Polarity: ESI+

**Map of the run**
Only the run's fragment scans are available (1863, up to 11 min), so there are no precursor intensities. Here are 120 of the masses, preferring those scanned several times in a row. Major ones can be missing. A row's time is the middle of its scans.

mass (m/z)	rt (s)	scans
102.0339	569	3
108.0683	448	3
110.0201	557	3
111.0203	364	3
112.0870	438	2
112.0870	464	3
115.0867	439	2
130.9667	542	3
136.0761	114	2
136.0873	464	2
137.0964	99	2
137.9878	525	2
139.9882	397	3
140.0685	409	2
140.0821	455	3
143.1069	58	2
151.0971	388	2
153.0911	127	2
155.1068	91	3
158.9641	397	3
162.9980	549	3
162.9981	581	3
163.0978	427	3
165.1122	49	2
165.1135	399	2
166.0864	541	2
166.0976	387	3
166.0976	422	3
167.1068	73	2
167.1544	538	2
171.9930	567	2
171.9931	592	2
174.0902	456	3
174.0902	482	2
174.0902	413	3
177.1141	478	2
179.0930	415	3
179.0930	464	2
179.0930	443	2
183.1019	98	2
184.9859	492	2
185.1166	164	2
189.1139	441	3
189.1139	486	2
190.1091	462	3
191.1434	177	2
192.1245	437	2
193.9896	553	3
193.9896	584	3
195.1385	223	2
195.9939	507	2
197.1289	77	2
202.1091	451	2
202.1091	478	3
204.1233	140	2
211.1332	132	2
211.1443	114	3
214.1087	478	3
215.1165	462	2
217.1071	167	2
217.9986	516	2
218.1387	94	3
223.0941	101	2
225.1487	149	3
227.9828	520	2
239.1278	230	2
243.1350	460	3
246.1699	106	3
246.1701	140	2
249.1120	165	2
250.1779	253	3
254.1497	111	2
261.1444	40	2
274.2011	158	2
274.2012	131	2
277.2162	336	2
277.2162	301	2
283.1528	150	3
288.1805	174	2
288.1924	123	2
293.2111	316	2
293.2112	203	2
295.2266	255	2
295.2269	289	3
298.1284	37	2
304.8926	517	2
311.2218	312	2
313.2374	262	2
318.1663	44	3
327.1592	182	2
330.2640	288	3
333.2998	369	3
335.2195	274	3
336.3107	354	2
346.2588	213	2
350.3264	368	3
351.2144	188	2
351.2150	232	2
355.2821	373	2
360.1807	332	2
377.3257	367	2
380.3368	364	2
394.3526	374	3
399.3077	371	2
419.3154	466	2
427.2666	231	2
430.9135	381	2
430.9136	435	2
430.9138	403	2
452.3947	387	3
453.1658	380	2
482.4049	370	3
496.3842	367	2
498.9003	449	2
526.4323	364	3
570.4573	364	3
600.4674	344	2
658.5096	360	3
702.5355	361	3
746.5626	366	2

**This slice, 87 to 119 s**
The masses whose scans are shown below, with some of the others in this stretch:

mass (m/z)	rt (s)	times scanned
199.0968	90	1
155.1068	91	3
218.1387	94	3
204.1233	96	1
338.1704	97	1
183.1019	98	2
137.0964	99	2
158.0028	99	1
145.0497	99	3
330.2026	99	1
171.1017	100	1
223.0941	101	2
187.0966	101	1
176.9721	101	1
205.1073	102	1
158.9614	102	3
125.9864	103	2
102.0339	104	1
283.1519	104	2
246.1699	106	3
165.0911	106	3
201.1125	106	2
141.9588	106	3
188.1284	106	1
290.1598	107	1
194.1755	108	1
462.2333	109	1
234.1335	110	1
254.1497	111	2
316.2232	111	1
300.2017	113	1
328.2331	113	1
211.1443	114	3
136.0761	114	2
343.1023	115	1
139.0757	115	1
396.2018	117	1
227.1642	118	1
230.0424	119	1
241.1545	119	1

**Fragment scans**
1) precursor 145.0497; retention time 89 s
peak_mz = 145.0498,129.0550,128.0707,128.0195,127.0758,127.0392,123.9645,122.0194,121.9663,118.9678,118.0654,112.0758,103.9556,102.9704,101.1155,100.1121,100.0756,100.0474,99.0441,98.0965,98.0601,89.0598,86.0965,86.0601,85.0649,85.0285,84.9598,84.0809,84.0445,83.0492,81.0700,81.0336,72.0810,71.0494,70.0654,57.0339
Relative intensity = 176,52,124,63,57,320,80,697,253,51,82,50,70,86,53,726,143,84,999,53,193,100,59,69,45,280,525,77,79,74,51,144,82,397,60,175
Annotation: Composition C6H9O4+; not identified further.

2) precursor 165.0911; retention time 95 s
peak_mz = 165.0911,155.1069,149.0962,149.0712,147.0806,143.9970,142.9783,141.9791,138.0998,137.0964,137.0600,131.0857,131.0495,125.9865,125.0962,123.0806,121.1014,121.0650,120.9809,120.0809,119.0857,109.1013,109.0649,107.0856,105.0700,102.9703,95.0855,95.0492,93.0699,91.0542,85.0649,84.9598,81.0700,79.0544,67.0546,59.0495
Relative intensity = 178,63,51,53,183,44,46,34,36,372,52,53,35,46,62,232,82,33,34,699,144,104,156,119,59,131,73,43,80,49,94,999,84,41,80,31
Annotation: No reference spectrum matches. No formula scored well. Precursor loses H2O to 147.0806, CO to 137.0964, C2H2O to 123.0806, CH2O2 to 119.0857. Fragments with one fitting formula: 149.0962 C10H13O+, 137.0964 C9H13O+, 137.0600 C8H9O2+, 131.0857 C10H11+, 125.0962 C8H13O+, 123.0806 C8H11O+, 121.1014 C9H13+, 120.0809 C8H10N+, 119.0857 C9H11+, 109.1013 C8H13+, 109.0649 C7H9O+, 107.0856 C8H11+, 105.0700 C8H9+, 95.0855 C7H11+, 93.0699 C7H9+, 85.0649 C5H9O+, 81.0700 C6H9+, 67.0546 C5H7+. Commonly read as 120.0809 (phenylalanine immonium), though other structures fit.

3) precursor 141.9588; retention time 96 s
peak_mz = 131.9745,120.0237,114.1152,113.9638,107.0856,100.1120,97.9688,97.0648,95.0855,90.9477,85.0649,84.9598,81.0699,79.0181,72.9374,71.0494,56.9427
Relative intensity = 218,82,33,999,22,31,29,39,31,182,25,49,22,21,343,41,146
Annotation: Reads as inorganic or metal-containing ion.

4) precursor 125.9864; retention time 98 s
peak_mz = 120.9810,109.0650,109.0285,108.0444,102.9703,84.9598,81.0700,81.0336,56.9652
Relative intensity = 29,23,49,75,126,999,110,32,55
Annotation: Reads as calcium adduct ion (CaC3H4NO2+).

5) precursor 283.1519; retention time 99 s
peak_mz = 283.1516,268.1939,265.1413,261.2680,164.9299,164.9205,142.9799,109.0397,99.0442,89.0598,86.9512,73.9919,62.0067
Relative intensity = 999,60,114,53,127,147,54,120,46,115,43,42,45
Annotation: Ion formula probably C13H24NaO5+. This ion alone may not settle the call.

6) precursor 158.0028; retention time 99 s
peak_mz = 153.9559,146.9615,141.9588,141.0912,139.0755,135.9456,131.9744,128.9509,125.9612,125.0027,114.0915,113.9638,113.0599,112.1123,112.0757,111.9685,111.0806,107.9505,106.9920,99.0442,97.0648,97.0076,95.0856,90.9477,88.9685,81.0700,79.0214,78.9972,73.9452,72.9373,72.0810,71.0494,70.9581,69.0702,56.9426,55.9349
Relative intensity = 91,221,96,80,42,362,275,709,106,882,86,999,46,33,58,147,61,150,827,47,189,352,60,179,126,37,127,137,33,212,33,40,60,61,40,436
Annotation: Reads as iron adduct ion (FeC5H10O2+).

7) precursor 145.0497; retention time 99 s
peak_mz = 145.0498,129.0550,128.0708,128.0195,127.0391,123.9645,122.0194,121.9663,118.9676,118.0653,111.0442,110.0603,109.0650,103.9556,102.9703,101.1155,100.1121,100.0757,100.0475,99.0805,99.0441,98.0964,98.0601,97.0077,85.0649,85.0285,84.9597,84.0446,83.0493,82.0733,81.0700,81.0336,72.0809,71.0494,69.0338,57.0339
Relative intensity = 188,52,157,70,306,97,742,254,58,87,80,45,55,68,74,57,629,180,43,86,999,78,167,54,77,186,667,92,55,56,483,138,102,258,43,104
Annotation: Composition C6H9O4+; not identified further. Much of the strong signal is not assigned to this ion.

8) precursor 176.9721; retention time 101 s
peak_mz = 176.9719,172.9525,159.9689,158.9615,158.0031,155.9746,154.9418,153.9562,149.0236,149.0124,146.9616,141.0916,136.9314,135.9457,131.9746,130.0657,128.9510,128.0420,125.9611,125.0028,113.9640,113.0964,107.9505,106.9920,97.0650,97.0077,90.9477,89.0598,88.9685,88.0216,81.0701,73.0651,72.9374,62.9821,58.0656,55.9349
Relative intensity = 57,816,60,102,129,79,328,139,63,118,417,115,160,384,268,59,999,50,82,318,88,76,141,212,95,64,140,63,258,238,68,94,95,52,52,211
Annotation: Reads as inorganic or metal-containing ion.

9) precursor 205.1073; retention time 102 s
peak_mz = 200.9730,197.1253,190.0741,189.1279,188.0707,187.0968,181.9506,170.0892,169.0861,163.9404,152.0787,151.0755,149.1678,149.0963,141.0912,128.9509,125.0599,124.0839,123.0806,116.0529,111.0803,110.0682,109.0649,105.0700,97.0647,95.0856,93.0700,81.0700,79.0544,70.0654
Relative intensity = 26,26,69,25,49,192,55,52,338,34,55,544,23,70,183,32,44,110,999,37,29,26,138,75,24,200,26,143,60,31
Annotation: Likely formula C9H16O5 ([M+H]+, ion C9H17O5+).
Peak formulas, by exact mass: 187.0968 C9H15O4+ (H2O lost); 169.0861 C9H13O3+ (2 H2O lost); 151.0755 C9H11O2+ (3 H2O lost); 141.0912 C8H13O2+ (CH2O2 + H2O lost); 125.0599 C7H9O2+; 123.0806 C8H11O+; 109.0649 C7H9O+; 105.0700 C8H9+; 95.0856 C7H11+; 81.0700 C6H9+; 79.0544 C6H7+

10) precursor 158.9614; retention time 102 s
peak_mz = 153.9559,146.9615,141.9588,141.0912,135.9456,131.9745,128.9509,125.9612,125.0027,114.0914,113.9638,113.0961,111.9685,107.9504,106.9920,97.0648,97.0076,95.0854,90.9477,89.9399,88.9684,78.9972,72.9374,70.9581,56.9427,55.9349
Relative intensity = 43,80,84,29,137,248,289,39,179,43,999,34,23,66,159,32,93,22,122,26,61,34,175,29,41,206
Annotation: Reads as salt cluster ion.

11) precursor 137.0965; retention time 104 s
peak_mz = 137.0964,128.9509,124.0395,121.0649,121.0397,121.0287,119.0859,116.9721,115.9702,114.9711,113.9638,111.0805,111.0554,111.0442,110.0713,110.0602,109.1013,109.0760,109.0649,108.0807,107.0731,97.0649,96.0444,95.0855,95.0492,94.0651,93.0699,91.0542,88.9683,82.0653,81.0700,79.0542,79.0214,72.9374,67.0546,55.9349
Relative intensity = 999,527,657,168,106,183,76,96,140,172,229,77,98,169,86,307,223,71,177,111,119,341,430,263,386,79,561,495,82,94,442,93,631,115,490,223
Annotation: Ion formula probably C9H13O+.

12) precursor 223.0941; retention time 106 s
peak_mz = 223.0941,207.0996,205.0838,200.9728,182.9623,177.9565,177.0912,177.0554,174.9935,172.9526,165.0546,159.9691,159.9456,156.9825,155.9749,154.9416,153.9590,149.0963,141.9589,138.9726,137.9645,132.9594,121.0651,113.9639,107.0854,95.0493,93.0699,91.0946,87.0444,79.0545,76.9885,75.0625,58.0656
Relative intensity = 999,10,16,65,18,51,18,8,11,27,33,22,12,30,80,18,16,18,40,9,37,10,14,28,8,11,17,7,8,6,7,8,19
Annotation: Composition C10H16NaO4+; not identified further. This ion alone may not settle the call.

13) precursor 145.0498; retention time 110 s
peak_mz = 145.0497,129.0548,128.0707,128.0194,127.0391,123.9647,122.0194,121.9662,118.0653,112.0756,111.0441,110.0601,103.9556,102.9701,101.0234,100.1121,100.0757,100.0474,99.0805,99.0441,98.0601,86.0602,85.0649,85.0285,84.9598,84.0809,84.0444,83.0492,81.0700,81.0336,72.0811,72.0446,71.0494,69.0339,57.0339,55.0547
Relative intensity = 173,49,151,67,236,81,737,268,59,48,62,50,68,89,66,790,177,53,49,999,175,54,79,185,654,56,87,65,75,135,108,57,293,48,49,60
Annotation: Composition C6H9O4+; not identified further. Much of the strong signal is not assigned to this ion.

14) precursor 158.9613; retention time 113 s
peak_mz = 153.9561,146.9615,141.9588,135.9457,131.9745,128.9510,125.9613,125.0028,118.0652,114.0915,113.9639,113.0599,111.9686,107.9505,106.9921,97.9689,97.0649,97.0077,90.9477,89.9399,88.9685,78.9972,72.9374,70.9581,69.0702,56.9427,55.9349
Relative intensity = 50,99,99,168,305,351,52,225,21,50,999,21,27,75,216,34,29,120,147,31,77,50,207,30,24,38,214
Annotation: Reads as salt cluster ion.

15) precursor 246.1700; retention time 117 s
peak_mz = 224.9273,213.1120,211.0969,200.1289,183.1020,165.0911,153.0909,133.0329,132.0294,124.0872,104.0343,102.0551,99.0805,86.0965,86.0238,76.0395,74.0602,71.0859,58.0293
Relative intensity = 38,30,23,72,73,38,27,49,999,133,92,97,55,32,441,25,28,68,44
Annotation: Ion formula probably C12H24NO4+.
Peak formulas, by exact mass: 200.1289 C10H18NO3+ (C2H6O lost); 183.1020 C10H15O3+; 132.0294 C4H6NO4+; 104.0343 C3H6NO3+; 102.0551 C4H8NO2+; 99.0805 C6H11O+; 86.0238 C3H4NO2+; 71.0859 C5H11+; 58.0293 C2H4NO+

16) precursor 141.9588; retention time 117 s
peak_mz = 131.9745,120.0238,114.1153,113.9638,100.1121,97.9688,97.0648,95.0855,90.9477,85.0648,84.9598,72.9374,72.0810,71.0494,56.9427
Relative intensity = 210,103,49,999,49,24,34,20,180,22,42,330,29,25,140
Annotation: Reads as inorganic or metal-containing ion.

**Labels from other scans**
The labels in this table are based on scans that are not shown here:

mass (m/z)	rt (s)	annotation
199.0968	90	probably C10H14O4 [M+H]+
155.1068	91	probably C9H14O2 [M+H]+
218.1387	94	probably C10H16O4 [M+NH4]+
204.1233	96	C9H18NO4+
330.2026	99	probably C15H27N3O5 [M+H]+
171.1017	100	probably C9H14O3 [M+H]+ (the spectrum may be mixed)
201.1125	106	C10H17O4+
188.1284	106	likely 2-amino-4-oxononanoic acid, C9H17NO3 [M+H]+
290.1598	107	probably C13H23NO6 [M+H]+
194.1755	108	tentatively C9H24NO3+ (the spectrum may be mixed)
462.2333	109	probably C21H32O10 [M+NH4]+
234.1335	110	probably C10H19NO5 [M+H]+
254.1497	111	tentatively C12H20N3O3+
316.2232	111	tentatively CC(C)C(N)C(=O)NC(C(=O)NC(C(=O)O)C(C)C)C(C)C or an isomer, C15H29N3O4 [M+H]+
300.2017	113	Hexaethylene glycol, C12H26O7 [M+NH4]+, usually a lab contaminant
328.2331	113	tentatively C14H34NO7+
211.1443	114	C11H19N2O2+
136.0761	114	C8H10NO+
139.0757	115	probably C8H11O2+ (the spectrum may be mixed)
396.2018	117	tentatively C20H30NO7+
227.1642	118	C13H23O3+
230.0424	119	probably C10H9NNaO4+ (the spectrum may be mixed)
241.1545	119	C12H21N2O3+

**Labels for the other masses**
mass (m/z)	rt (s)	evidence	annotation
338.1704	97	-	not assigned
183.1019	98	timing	probably [M+H-H2O]+ of the molecule that gives 218.1387 (C10H16O4)
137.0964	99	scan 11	tentatively C9H13O+
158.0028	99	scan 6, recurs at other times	probably an iron adduct ion (perhaps background, or a peak's tail)
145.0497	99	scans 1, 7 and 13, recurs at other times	probably C6H9O4+ (perhaps background, or a peak's tail)
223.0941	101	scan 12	probably C10H16NaO4+
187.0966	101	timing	probably [M+H-H2O]+ of the molecule that gives 205.1073 (C9H16O5)
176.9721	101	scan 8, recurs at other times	probably an inorganic or metal-containing ion (perhaps background, or a peak's tail)
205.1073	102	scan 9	probably C9H16O5 [M+H]+
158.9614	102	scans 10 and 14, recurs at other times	probably a salt cluster ion (perhaps background, or a peak's tail)
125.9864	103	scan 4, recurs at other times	probably a calcium adduct ion (perhaps background, or a peak's tail)
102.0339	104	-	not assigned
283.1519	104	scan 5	tentatively C13H24NaO5+
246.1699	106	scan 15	tentatively C12H24NO4+
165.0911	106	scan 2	not assigned
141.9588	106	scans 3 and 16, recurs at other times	probably an inorganic or metal-containing ion (perhaps background, or a peak's tail)
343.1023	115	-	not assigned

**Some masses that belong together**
- At 94 s, 2 masses probably come from one molecule, C10H16O4: 218.1387 [M+NH4]+ and 183.1019 [M+H-H2O]+.
- At 102 s, 2 masses probably come from one molecule, C9H16O5: 205.1073 [M+H]+ and 187.0966 [M+H-H2O]+.